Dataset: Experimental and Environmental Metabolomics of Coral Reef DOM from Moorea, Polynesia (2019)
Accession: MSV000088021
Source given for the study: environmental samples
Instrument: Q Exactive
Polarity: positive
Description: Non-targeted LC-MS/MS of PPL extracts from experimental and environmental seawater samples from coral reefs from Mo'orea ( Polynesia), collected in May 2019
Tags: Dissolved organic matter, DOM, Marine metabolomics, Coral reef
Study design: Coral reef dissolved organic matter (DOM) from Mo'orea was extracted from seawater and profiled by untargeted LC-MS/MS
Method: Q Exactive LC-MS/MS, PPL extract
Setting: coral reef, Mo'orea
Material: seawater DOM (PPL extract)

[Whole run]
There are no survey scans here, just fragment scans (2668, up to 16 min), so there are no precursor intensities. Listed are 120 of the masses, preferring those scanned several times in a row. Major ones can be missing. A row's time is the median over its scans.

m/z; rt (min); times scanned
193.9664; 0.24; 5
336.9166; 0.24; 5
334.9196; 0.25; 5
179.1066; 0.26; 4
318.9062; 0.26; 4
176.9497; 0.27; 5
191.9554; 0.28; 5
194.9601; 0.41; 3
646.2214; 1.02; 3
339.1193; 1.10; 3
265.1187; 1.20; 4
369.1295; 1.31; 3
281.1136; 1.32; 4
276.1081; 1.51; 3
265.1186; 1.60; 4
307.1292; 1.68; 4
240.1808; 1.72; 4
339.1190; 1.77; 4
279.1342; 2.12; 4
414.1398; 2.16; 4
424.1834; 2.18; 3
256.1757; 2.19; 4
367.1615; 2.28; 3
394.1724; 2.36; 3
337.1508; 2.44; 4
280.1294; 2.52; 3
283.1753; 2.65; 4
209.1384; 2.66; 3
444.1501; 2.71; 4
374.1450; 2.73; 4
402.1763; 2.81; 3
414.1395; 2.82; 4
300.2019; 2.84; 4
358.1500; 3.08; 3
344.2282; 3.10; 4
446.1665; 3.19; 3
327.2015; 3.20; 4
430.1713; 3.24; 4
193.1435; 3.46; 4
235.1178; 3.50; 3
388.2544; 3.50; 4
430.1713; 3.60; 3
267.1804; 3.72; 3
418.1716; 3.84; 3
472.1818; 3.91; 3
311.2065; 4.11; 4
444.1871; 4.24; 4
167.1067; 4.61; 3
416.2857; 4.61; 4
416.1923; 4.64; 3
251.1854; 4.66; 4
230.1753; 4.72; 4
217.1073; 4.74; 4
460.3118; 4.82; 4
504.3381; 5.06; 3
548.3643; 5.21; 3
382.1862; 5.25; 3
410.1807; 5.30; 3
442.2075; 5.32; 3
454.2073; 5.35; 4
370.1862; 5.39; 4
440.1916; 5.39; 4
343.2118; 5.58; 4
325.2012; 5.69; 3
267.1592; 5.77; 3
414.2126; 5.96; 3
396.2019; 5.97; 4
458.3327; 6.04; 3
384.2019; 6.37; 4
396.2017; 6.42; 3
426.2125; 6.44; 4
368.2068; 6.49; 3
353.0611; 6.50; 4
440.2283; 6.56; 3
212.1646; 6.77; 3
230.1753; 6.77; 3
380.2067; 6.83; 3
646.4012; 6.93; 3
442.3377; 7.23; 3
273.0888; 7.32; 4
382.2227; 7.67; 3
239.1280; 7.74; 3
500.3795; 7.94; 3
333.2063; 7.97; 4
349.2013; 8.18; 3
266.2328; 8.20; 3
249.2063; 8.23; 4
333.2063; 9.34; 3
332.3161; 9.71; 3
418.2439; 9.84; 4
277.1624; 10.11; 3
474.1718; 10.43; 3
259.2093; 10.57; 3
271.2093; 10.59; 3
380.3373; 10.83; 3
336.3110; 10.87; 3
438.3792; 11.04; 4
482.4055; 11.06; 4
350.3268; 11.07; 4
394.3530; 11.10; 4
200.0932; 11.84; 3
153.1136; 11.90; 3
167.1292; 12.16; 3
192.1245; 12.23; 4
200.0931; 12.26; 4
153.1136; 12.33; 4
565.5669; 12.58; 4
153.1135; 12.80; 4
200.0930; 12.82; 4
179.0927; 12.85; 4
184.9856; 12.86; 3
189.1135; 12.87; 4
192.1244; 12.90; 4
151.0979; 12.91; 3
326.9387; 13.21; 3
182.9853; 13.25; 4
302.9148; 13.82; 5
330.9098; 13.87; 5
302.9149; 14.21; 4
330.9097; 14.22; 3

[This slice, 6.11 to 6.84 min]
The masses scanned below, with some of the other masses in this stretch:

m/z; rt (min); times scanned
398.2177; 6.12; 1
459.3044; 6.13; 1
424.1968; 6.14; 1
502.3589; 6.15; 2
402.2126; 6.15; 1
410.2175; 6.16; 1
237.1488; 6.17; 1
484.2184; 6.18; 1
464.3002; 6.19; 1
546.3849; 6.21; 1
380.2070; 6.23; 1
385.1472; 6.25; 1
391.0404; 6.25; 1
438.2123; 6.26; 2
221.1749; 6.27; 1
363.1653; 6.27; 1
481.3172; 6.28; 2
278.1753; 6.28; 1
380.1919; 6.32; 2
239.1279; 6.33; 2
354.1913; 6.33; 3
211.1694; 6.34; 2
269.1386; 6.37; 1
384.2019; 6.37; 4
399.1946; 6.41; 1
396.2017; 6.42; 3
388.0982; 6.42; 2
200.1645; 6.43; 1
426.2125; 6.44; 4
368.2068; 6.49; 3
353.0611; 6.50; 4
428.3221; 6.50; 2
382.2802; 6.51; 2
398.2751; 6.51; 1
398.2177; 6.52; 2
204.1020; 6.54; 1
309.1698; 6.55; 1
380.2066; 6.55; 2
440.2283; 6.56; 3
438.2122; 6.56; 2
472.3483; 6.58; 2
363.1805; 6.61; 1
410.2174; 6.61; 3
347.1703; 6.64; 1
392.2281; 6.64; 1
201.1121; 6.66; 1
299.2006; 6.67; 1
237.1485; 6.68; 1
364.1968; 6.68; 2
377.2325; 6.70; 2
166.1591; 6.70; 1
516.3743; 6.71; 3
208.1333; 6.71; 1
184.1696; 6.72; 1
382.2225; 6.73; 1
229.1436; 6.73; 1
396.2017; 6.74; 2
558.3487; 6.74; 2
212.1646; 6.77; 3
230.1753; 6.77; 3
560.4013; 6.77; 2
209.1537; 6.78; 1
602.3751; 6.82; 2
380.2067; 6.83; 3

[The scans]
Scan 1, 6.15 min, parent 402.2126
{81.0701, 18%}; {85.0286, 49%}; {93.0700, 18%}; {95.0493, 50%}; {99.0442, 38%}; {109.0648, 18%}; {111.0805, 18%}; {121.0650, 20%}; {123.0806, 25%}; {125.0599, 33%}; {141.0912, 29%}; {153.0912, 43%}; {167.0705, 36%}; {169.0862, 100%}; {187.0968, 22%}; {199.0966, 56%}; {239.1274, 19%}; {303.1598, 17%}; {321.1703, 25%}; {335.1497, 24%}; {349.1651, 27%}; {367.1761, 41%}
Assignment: Ion C19H32NO8+, likely [M+NH4]+ of C19H28O8; structure open. Confidence 0.97.
Peaks: 81.0701 C6H9+; 85.0286 C4H5O2+; 93.0700 C7H9+; 95.0493 C6H7O+; 99.0442 C5H7O2+; 109.0648 C7H9O+; 111.0805 C7H11O+; 121.0650 C8H9O+; 123.0806 C8H11O+; 125.0599 C7H9O2+; 141.0912 C8H13O2+; 153.0912 C9H13O2+; 167.0705 C9H11O3+; 169.0862 C9H13O3+; 187.0968 C9H15O4+; 199.0966 C10H15O4+; 239.1274 C13H19O4+; 303.1598 C18H23O4+; 321.1703 C18H25O5+; 335.1497 C18H23O6+; 349.1651 C19H25O6+; 367.1761 C19H27O7+

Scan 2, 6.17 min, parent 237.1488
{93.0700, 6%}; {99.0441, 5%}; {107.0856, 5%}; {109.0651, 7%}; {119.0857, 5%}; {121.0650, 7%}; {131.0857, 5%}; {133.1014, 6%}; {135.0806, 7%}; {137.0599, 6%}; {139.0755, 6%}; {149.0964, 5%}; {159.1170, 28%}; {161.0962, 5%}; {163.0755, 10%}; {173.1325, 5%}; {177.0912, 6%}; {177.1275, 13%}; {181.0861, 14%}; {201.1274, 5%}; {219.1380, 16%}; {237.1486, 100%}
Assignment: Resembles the [M+H]+ spectrum of Eremofortin B (C=C(C)C1CC2(C)C(=CC1=O)C1OC1C(O)C2C, m/z 249.1485); the precursor differs by -C. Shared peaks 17, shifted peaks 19. Ion C14H21O3+, neutral C14H20O3. The formula is firmer than the structure.
Peaks: 93.0700 C7H9+; 107.0856 C8H11+; 109.0651 C7H9O+; 119.0857 C9H11+; 121.0650 C8H9O+; 131.0857 C10H11+; 133.1014 C10H13+; 135.0806 C9H11O+; 137.0599 C8H9O2+; 139.0755 C8H11O2+; 149.0964 C10H13O+; 159.1170 C12H15+; 161.0962 C11H13O+; 163.0755 C10H11O2+; 173.1325 C13H17+; 177.0912 C11H13O2+; 177.1275 C12H17O+; 181.0861 C10H13O3+; 201.1274 C14H17O+; 219.1380 C14H19O2+; 237.1486 precursor

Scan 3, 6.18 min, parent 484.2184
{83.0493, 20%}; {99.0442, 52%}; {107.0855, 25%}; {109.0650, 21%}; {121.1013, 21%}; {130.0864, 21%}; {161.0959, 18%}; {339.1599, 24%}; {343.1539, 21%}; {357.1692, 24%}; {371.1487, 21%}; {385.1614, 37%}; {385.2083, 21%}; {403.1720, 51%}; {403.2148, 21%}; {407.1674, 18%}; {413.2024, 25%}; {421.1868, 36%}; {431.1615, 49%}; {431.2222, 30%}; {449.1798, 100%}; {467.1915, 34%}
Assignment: The ion is C23H34NO10+. Confidence 1.00.
Peaks: 83.0493 C5H7O+; 99.0442 C5H7O2+; 107.0855 C8H11+; 109.0650 C7H9O+; 121.1013 C9H13+; 161.0959 C11H13O+; 339.1599 C21H23O4+; 343.1539 C20H23O5+; 357.1692 C21H25O5+; 371.1487 C21H23O6+; 421.1868 C22H29O8+; 449.1798 C23H29O9+; 467.1915 C23H31O10+

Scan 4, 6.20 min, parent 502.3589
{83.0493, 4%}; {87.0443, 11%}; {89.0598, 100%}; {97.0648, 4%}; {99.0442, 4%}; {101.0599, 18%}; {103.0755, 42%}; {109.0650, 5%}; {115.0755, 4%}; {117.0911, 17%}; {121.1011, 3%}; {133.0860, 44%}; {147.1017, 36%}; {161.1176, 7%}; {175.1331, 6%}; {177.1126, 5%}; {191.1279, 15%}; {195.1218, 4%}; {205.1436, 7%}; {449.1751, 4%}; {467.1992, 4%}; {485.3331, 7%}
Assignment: Ion C23H52NO10+, likely [M+NH4]+ of C23H48O10; structure open. Confidence 0.95. Class: Organooxygen compounds.
Peaks: 87.0443 C4H7O2+; 89.0598 C4H9O2+; 101.0599 C5H9O2+; 103.0755 C5H11O2+; 109.0650 C7H9O+; 115.0755 C6H11O2+; 117.0911 C6H13O2+; 133.0860 C6H13O3+; 147.1017 C7H15O3+; 161.1176 C8H17O3+; 175.1331 C9H19O3+; 177.1126 C8H17O4+; 191.1279 C9H19O4+; 205.1436 C10H21O4+; 485.3331 C23H49O10+

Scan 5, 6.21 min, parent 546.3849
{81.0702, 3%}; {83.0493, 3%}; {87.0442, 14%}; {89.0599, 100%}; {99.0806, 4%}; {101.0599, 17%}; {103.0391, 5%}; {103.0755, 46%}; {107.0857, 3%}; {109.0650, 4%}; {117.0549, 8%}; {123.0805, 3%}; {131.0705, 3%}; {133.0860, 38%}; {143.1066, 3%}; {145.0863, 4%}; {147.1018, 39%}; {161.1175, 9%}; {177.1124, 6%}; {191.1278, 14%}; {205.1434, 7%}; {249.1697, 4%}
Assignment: Ion C25H56NO11+, likely [M+NH4]+ of C25H52O11; structure open. Confidence 0.96. Class: Organooxygen compounds.
Peaks: 87.0442 C4H7O2+; 89.0599 C4H9O2+; 99.0806 C6H11O+; 101.0599 C5H9O2+; 103.0391 C4H7O3+; 103.0755 C5H11O2+; 117.0549 C5H9O3+; 133.0860 C6H13O3+; 147.1018 C7H15O3+; 161.1175 C8H17O3+; 177.1124 C8H17O4+; 191.1278 C9H19O4+; 205.1434 C10H21O4+

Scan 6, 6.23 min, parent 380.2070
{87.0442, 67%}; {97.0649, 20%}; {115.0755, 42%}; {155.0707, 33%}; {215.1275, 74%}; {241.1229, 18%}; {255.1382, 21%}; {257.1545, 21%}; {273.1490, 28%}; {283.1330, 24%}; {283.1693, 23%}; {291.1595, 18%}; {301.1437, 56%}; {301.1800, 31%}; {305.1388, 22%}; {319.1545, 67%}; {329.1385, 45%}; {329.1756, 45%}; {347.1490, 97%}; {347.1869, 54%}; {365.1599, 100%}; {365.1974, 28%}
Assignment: Ion C20H30NO6+, likely [M+NH4]+ of C20H26O6; structure open. Confidence 0.81.
Peaks: 87.0442 C4H7O2+; 97.0649 C6H9O+; 115.0755 C6H11O2+; 155.0707 C8H11O3+; 215.1275 C11H19O4+; 255.1382 C17H19O2+; 257.1545 C17H21O2+; 273.1490 C17H21O3+; 283.1330 C18H19O3+; 283.1693 C19H23O2+; 291.1595 C17H23O4+; 301.1437 C18H21O4+; 301.1800 C19H25O3+; 305.1388 C17H21O5+; 319.1545 C18H23O5+

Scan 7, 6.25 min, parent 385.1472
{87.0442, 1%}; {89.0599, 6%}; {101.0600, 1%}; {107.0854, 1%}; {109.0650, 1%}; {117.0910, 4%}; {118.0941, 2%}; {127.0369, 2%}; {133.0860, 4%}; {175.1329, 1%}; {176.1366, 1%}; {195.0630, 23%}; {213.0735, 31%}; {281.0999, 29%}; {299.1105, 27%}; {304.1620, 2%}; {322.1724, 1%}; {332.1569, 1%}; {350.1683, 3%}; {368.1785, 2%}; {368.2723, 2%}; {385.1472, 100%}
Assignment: Ion C16H26NaO9+, likely [M+Na]+ of C16H26O9; structure open. Confidence 0.98.
Possible structures for C16H26O9 [M+Na]+ (probability): CC(O)CC(=O)OC(C)CC(=O)OC(C)CC(=O)OC(C)CC(=O)O 46%; CCC(O)C(=O)OC(CC)C(=O)OC(CC)C(=O)OC(CC)C(=O)O 4%; something else 50%
Peaks: 89.0599 C4H9O2+; 101.0600 C5H9O2+; 117.0910 C6H13O2+; 127.0369 C4H8NaO3+; 133.0860 C6H13O3+; 195.0630 C8H12NaO4+; 213.0735 C8H14NaO5+; 281.0999 C12H18NaO6+; 299.1105 C12H20NaO7+; 385.1472 precursor

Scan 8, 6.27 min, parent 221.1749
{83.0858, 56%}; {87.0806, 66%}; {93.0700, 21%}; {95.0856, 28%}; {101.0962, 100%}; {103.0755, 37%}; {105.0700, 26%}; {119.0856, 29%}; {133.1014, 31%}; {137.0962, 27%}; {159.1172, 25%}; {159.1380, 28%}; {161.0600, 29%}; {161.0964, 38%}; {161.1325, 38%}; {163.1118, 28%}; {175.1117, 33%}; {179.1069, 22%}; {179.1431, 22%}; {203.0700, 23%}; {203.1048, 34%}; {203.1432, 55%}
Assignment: Ion C11H25O4+, likely [M+H]+ of C11H24O4; structure open. Confidence 0.98.
Peaks: 83.0858 C6H11+; 87.0806 C5H11O+; 93.0700 C7H9+; 95.0856 C7H11+; 101.0962 C6H13O+; 103.0755 C5H11O2+; 105.0700 C8H9+; 119.0856 C9H11+; 133.1014 C10H13+; 137.0962 C9H13O+; 159.1380 C9H19O2+

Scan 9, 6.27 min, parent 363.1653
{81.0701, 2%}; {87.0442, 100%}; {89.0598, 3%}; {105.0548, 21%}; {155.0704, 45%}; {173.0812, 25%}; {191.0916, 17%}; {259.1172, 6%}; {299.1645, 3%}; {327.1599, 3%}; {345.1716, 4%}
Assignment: Comes out with scan 7, and together they fit one molecule, C16H26O9, as [M+Na]+ there and [M+H]+ here. [M+H]+ of C16H26O9; best candidate, uncertain: CC(O)CC(=O)OC(C)CC(=O)OC(C)CC(=O)OC(C)CC(=O)O. Confidence 0.50. Class: Carboxylic acids and derivatives.
Possible structures for C16H26O9 [M+H]+ (probability): CC(O)CC(=O)OC(C)CC(=O)OC(C)CC(=O)OC(C)CC(=O)O 50%; something else 50%
Peaks: 87.0442 C4H7O2+; 105.0548 C4H9O3+; 155.0704 C8H11O3+; 173.0812 C8H13O4+; 191.0916 C8H15O5+; 259.1172 C12H19O6+

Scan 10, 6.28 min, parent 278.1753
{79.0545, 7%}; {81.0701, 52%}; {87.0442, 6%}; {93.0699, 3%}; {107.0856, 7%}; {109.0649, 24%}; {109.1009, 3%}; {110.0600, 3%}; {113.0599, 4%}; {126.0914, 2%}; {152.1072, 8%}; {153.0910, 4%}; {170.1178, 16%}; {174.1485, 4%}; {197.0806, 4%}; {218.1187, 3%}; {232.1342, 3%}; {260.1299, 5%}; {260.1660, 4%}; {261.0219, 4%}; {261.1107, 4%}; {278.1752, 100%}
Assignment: The ion is C16H24NO3+. Confidence 1.00.
Peaks: 79.0545 C6H7+; 81.0701 C6H9+; 87.0442 C4H7O2+; 93.0699 C7H9+; 107.0856 C8H11+; 109.0649 C7H9O+; 109.1009 C8H13+; 110.0600 C6H8NO+; 113.0599 C6H9O2+; 126.0914 C7H12NO+; 152.1072 C9H14NO+; 153.0910 C9H13O2+; 170.1178 C9H16NO2+; 174.1485 C9H20NO2+; 218.1187 C13H16NO2+; 232.1342 C14H18NO2+; 278.1752 precursor

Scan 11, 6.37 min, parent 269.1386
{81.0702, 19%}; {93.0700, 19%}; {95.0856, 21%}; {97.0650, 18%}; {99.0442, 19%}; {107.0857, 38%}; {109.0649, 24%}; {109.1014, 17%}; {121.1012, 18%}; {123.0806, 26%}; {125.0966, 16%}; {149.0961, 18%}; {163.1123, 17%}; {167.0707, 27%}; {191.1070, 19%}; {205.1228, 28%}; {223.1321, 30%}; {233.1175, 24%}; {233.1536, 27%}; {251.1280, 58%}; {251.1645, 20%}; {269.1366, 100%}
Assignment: Neutral losses: H2O to 251.1280, CH2O2 to 223.1321, CH2O2 + H2O to 205.1228, C6H10O5 to 107.0857. Fragments with one fitting formula: 167.0707 C9H11O3+, 163.1123 C11H15O+, 149.0961 C10H13O+, 125.0966 C8H13O+, 123.0806 C8H11O+, 121.1012 C9H13+, 109.1014 C8H13+, 109.0649 C7H9O+, 107.0857 C8H11+, 99.0442 C5H7O2+, 97.0650 C6H9O+, 95.0856 C7H11+, 93.0700 C7H9+, 81.0702 C6H9+.

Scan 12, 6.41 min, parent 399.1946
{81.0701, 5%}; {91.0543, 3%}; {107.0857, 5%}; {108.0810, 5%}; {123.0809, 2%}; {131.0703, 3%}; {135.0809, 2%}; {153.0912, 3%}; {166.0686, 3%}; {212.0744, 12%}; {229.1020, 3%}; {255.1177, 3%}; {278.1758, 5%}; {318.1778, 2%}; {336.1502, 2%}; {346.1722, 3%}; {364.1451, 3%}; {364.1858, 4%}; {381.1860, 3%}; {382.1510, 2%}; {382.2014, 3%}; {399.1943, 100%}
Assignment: Fragments with one fitting formula: 135.0809 C9H11O+, 131.0703 C6H11O3+, 123.0809 C8H11O+, 108.0810 C7H10N+, 107.0857 C8H11+, 91.0543 C7H7+, 81.0701 C6H9+. Commonly read as 91.0543 (benzyl or tropylium), though other structures fit. Formula candidates: C19H31N2O5S+, score 0.27.

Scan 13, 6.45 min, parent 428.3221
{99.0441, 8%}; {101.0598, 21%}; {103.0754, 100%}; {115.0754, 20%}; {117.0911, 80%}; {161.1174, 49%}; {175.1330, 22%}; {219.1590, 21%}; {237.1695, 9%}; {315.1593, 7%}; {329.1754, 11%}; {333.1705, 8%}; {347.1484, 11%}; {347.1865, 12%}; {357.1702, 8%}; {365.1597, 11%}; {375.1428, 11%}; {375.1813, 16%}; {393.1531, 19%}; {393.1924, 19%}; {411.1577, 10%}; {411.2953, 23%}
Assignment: Ion C20H46NO8+, likely [M+NH4]+ of C20H42O8; structure open. Confidence 0.96.
Peaks: 99.0441 C5H7O2+; 101.0598 C5H9O2+; 103.0754 C5H11O2+; 115.0754 C6H11O2+; 117.0911 C6H13O2+; 161.1174 C8H17O3+; 175.1330 C9H19O3+; 219.1590 C11H23O4+; 237.1695 C11H25O5+; 411.2953 C20H43O8+

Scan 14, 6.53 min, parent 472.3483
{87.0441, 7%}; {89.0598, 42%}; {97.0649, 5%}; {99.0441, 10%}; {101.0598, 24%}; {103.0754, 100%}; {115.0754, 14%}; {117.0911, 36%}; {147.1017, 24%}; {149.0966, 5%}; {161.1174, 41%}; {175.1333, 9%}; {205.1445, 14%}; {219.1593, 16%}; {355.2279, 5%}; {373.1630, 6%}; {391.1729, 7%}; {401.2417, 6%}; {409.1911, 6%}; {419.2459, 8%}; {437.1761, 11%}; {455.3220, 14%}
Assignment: Ion C22H50NO9+, likely [M+NH4]+ of C22H46O9; structure open. Confidence 0.95. Class: Organooxygen compounds.
Possible structures for C22H46O9 [M+NH4]+ (probability): OCCCOCCCOCCCOCCCOCCCOCCCOCCOCCO (in silico) 9%; CC(CO)OCC(C)OCC(C)OCC(C)OCC(C)OCC(C)OCCOCCO (in silico) 3%; something else 88%
Peaks: 87.0441 C4H7O2+; 89.0598 C4H9O2+; 97.0649 C6H9O+; 99.0441 C5H7O2+; 101.0598 C5H9O2+; 103.0754 C5H11O2+; 115.0754 C6H11O2+; 117.0911 C6H13O2+; 147.1017 C7H15O3+; 149.0966 C10H13O+; 161.1174 C8H17O3+; 175.1333 C9H19O3+; 205.1445 C10H21O4+; 219.1593 C11H23O4+; 455.3220 C22H47O9+

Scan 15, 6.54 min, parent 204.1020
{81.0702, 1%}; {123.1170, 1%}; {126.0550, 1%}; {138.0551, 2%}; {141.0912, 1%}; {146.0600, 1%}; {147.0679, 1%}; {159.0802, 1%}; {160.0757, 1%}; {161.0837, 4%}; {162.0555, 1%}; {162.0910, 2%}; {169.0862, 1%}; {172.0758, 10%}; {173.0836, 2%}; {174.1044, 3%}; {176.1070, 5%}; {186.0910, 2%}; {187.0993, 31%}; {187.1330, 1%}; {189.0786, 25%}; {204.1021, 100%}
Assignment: The ion is C12H14NO2+. Confidence 0.99.
Peaks: 138.0551 C7H8NO2+; 161.0837 C10H11NO+•; 162.0910 C10H12NO+; 172.0758 C11H10NO+; 176.1070 C11H14NO+; 186.0910 C12H12NO+; 187.0993 C12H13NO+•; 189.0786 C11H11NO2+•; 204.1021 precursor

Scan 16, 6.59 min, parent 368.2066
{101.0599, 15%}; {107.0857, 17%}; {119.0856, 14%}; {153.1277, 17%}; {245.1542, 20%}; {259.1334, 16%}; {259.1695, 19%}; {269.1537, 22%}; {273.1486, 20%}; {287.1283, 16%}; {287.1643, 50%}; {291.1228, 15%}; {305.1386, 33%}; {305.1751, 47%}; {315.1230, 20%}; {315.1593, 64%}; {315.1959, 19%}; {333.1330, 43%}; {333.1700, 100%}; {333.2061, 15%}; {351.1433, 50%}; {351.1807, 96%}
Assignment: Ion C19H30NO6+, likely [M+NH4]+ of C19H26O6; structure open. Confidence 0.98.
Peaks: 101.0599 C5H9O2+; 107.0857 C8H11+; 119.0856 C9H11+; 153.1277 C10H17O+; 245.1542 C16H21O2+; 259.1334 C16H19O3+; 259.1695 C17H23O2+; 269.1537 C18H21O2+; 273.1486 C17H21O3+; 287.1283 C17H19O4+; 287.1643 C18H23O3+; 291.1228 C16H19O5+; 305.1386 C17H21O5+; 305.1751 C18H25O4+; 315.1593 C19H23O4+; 333.1700 C19H25O5+; 351.1807 C19H27O6+

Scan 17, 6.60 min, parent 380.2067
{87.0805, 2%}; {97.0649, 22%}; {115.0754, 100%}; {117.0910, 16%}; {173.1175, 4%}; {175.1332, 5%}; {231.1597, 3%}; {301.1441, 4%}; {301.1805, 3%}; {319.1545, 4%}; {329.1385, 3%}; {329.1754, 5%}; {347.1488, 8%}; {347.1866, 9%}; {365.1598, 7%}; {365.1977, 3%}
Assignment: The ion is C20H30NO6+. Confidence 0.98.
Peaks: 97.0649 C6H9O+; 115.0754 C6H11O2+; 117.0910 C6H13O2+; 173.1175 C9H17O3+; 175.1332 C9H19O3+; 319.1545 C18H23O5+

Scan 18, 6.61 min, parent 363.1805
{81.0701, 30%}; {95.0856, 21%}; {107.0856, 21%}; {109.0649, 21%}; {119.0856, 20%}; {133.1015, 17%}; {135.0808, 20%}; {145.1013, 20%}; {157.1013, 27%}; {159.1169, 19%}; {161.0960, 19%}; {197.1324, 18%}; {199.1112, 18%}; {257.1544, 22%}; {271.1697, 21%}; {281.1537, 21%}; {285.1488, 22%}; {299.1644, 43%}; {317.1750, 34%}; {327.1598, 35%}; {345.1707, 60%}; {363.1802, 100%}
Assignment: The ion is C20H27O6+. Confidence 1.00.
Peaks: 81.0701 C6H9+; 95.0856 C7H11+; 107.0856 C8H11+; 109.0649 C7H9O+; 119.0856 C9H11+; 133.1015 C10H13+; 135.0808 C9H11O+; 145.1013 C11H13+; 157.1013 C12H13+; 159.1169 C12H15+; 161.0960 C11H13O+; 197.1324 C15H17+; 199.1112 C14H15O+; 257.1544 C17H21O2+; 271.1697 C18H23O2+; 281.1537 C19H21O2+; 285.1488 C18H21O3+; 299.1644 C19H23O3+; 317.1750 C19H25O4+; 327.1598 C20H23O4+; 345.1707 C20H25O5+; 363.1802 precursor

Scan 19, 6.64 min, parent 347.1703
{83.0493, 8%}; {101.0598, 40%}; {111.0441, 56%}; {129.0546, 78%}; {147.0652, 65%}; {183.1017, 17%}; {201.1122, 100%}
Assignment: The ion is C16H27O8+. Confidence 1.00.
Peaks: 83.0493 C5H7O+; 101.0598 C5H9O2+; 111.0441 C6H7O2+; 129.0546 C6H9O3+; 147.0652 C6H11O4+; 183.1017 C10H15O3+; 201.1122 C10H17O4+

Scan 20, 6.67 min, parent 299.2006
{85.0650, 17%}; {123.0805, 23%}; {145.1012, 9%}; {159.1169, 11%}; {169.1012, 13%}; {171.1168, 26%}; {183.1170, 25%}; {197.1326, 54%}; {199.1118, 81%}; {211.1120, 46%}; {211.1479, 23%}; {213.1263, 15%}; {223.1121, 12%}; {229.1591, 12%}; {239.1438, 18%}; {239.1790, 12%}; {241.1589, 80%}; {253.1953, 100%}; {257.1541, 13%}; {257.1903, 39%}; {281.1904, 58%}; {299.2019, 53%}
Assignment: The ion is C20H27O2+. Confidence 1.00.
Peaks: 85.0650 C5H9O+; 123.0805 C8H11O+; 145.1012 C11H13+; 159.1169 C12H15+; 169.1012 C13H13+; 171.1168 C13H15+; 183.1170 C14H15+; 197.1326 C15H17+; 199.1118 C14H15O+; 211.1120 C15H15O+; 211.1479 C16H19+; 229.1591 C16H21O+; 239.1438 C17H19O+; 239.1790 C18H23+; 241.1589 C17H21O+; 253.1953 C19H25+; 257.1541 C17H21O2+; 257.1903 C18H25O+; 281.1904 C20H25O+; 299.2019 precursor

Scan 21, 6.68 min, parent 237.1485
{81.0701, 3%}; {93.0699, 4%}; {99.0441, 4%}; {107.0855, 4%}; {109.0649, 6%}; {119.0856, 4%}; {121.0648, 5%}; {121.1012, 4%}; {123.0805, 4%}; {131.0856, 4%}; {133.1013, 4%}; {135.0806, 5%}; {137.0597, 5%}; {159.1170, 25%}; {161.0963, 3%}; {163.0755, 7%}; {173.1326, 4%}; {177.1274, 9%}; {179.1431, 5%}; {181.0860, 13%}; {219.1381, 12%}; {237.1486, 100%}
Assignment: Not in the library, but it fragments like Walleminone (C=C1CC(O)C(O)C(C)C(=O)CC2C1CC2(C)C) offset by -16.0313 = -CH4. 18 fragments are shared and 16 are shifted. So [M+H]+ of C14H20O3. The link is tentative.
Peaks: 81.0701 C6H9+; 93.0699 C7H9+; 107.0855 C8H11+; 109.0649 C7H9O+; 119.0856 C9H11+; 121.0648 C8H9O+; 121.1012 C9H13+; 123.0805 C8H11O+; 131.0856 C10H11+; 133.1013 C10H13+; 135.0806 C9H11O+; 137.0597 C8H9O2+; 159.1170 C12H15+; 161.0963 C11H13O+; 163.0755 C10H11O2+; 173.1326 C13H17+; 177.1274 C12H17O+; 179.1431 C12H19O+; 181.0860 C10H13O3+; 219.1381 C14H19O2+; 237.1486 precursor

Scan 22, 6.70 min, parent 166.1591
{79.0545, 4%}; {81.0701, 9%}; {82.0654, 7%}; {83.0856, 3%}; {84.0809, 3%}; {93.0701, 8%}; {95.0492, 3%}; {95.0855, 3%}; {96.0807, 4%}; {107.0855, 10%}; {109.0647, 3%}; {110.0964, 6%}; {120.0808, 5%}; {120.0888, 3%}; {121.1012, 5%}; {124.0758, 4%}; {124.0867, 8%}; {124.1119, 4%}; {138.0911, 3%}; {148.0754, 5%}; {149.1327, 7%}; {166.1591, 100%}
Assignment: The ion is C11H20N+. Possibly formed in the source. Confidence 0.98.
Peaks: 79.0545 C6H7+; 81.0701 C6H9+; 82.0654 C5H8N+; 83.0856 C6H11+; 84.0809 C5H10N+; 93.0701 C7H9+; 95.0855 C7H11+; 96.0807 C6H10N+; 107.0855 C8H11+; 110.0964 C7H12N+; 121.1012 C9H13+; 124.1119 C8H14N+; 149.1327 C11H17+; 166.1591 precursor

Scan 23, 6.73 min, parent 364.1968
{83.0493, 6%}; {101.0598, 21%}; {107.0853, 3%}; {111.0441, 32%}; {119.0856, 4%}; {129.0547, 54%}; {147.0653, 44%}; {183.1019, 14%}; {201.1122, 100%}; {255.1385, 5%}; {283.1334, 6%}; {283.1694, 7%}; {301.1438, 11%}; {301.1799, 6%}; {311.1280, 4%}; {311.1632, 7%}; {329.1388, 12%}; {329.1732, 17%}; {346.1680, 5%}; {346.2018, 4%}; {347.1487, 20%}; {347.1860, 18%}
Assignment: Ion C16H30NO8+, likely [M+NH4]+ of C16H26O8; structure open. Confidence 0.97. Class: Carboxylic acids and derivatives.
Possible structures for C16H26O8 [M+NH4]+ (probability): 6-[4-(5-carboxypentanoyloxy)butoxy]-6-oxohexanoic acid, O=C(O)CCCCC(=O)OCCCCOC(=O)CCCCC(=O)O 37%; 6-[3-(5-carboxypentanoyloxy)butoxy]-6-oxohexanoic acid, CC(CCOC(=O)CCCCC(=O)O)OC(=O)CCCCC(=O)O 10%; something else 53%
Peaks: 83.0493 C5H7O+; 101.0598 C5H9O2+; 111.0441 C6H7O2+; 119.0856 C9H11+; 129.0547 C6H9O3+; 147.0653 C6H11O4+; 183.1019 C10H15O3+; 201.1122 C10H17O4+

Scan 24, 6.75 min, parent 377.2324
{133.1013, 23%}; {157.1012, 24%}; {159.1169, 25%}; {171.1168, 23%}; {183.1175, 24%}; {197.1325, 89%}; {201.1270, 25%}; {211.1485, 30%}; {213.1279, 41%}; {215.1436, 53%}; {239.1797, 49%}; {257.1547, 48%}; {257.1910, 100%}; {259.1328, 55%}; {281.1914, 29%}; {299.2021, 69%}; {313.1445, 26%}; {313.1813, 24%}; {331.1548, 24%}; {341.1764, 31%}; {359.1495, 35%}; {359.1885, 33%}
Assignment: Ion C22H33O5+, likely [M+H]+ of C22H32O5; structure open. Confidence 0.87.
Peaks: 133.1013 C10H13+; 157.1012 C12H13+; 159.1169 C12H15+; 171.1168 C13H15+; 183.1175 C14H15+; 197.1325 C15H17+; 201.1270 C14H17O+; 211.1485 C16H19+; 213.1279 C15H17O+; 215.1436 C15H19O+; 239.1797 C18H23+; 257.1547 C17H21O2+; 257.1910 C18H25O+; 259.1328 C16H19O3+; 313.1813 C20H25O3+

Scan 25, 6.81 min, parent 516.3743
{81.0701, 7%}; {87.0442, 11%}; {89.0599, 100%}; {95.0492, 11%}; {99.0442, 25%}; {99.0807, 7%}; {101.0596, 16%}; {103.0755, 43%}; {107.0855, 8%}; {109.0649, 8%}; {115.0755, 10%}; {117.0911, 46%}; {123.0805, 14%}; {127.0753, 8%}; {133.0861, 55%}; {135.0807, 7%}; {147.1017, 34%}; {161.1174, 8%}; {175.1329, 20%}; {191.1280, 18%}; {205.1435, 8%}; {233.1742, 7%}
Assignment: Ion C24H54NO10+, likely [M+NH4]+ of C24H50O10; structure open. Confidence 0.92. Class: Organooxygen compounds.
Peaks: 81.0701 C6H9+; 87.0442 C4H7O2+; 89.0599 C4H9O2+; 95.0492 C6H7O+; 99.0442 C5H7O2+; 99.0807 C6H11O+; 101.0596 C5H9O2+; 103.0755 C5H11O2+; 107.0855 C8H11+; 109.0649 C7H9O+; 115.0755 C6H11O2+; 117.0911 C6H13O2+; 123.0805 C8H11O+; 127.0753 C7H11O2+; 133.0861 C6H13O3+; 135.0807 C9H11O+; 147.1017 C7H15O3+; 161.1174 C8H17O3+; 175.1329 C9H19O3+; 191.1280 C9H19O4+; 205.1435 C10H21O4+; 233.1742 C12H25O4+

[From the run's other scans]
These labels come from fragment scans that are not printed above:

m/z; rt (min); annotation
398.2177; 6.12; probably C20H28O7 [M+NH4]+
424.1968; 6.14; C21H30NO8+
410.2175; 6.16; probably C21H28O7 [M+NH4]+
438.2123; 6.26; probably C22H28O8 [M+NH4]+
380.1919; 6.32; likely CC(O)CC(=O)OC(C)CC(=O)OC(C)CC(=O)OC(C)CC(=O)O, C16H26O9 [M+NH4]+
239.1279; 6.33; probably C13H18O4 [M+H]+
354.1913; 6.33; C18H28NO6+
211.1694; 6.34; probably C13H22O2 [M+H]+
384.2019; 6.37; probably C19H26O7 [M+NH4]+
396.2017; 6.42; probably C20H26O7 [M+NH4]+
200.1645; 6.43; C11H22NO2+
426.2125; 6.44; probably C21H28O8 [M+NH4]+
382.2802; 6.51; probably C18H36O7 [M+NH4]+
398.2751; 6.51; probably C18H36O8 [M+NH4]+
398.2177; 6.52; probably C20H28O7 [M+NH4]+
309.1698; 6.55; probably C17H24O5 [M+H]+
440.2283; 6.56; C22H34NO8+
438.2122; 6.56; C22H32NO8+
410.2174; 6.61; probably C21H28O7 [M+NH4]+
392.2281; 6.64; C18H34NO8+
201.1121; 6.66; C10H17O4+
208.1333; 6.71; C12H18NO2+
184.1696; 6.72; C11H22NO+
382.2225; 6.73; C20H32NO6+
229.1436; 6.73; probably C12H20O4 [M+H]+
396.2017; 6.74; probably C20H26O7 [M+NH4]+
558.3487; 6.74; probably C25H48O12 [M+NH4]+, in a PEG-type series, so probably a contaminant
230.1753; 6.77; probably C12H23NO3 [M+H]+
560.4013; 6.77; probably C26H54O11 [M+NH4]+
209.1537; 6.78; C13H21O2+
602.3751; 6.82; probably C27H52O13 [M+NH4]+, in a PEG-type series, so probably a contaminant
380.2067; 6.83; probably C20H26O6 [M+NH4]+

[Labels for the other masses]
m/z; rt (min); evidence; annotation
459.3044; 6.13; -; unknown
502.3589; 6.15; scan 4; probably C23H48O10 [M+NH4]+, in a PEG-type series, so probably a contaminant
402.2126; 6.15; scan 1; probably C19H28O8 [M+NH4]+
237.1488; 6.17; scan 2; probably C14H20O3 [M+H]+
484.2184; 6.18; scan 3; C23H34NO10+
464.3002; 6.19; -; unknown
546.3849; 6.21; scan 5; probably C25H52O11 [M+NH4]+, in a PEG-type series, so probably a contaminant
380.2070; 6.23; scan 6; probably C20H26O6 [M+NH4]+
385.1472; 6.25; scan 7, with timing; probably [M+Na]+ of the molecule that gives 380.1919 (C16H26O9)
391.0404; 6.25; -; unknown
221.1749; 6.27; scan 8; probably C11H24O4 [M+H]+
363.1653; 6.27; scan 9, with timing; probably [M+H]+ of the molecule that gives 380.1919 (C16H26O9)
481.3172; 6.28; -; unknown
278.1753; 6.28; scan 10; C16H24NO3+
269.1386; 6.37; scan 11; unknown
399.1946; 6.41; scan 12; unknown
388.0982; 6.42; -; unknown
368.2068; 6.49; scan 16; probably C19H26O6 [M+NH4]+
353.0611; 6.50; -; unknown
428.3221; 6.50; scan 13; probably C20H42O8 [M+NH4]+
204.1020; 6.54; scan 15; C12H14NO2+
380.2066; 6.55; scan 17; C20H30NO6+
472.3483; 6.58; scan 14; probably C22H46O9 [M+NH4]+
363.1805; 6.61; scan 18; C20H27O6+
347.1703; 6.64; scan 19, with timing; probably [M+H]+ of the molecule that gives 364.1968 (C16H26O8)
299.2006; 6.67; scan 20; C20H27O2+
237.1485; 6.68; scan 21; probably C14H20O3 [M+H]+
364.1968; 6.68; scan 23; probably C16H26O8 [M+NH4]+
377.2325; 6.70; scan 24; probably C22H32O5 [M+H]+
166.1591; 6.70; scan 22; C11H20N+
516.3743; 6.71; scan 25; probably C24H50O10 [M+NH4]+
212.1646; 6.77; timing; probably [M+H-H2O]+ of the molecule that gives 230.1753 (C12H23NO3)

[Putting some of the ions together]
- At 6.32 min, 3 masses probably come from one molecule, likely CC(O)CC(=O)OC(C)CC(=O)OC(C)CC(=O)OC(C)CC(=O)O (C16H26O9): 380.1919 [M+NH4]+, 363.1653 [M+H]+ and 385.1472 [M+Na]+.
- At 6.68 min, 2 masses probably come from one molecule, C16H26O8: 364.1968 [M+NH4]+ and 347.1703 [M+H]+.
- At 6.77 min, 2 masses probably come from one molecule, C12H23NO3: 230.1753 [M+H]+ and 212.1646 [M+H-H2O]+.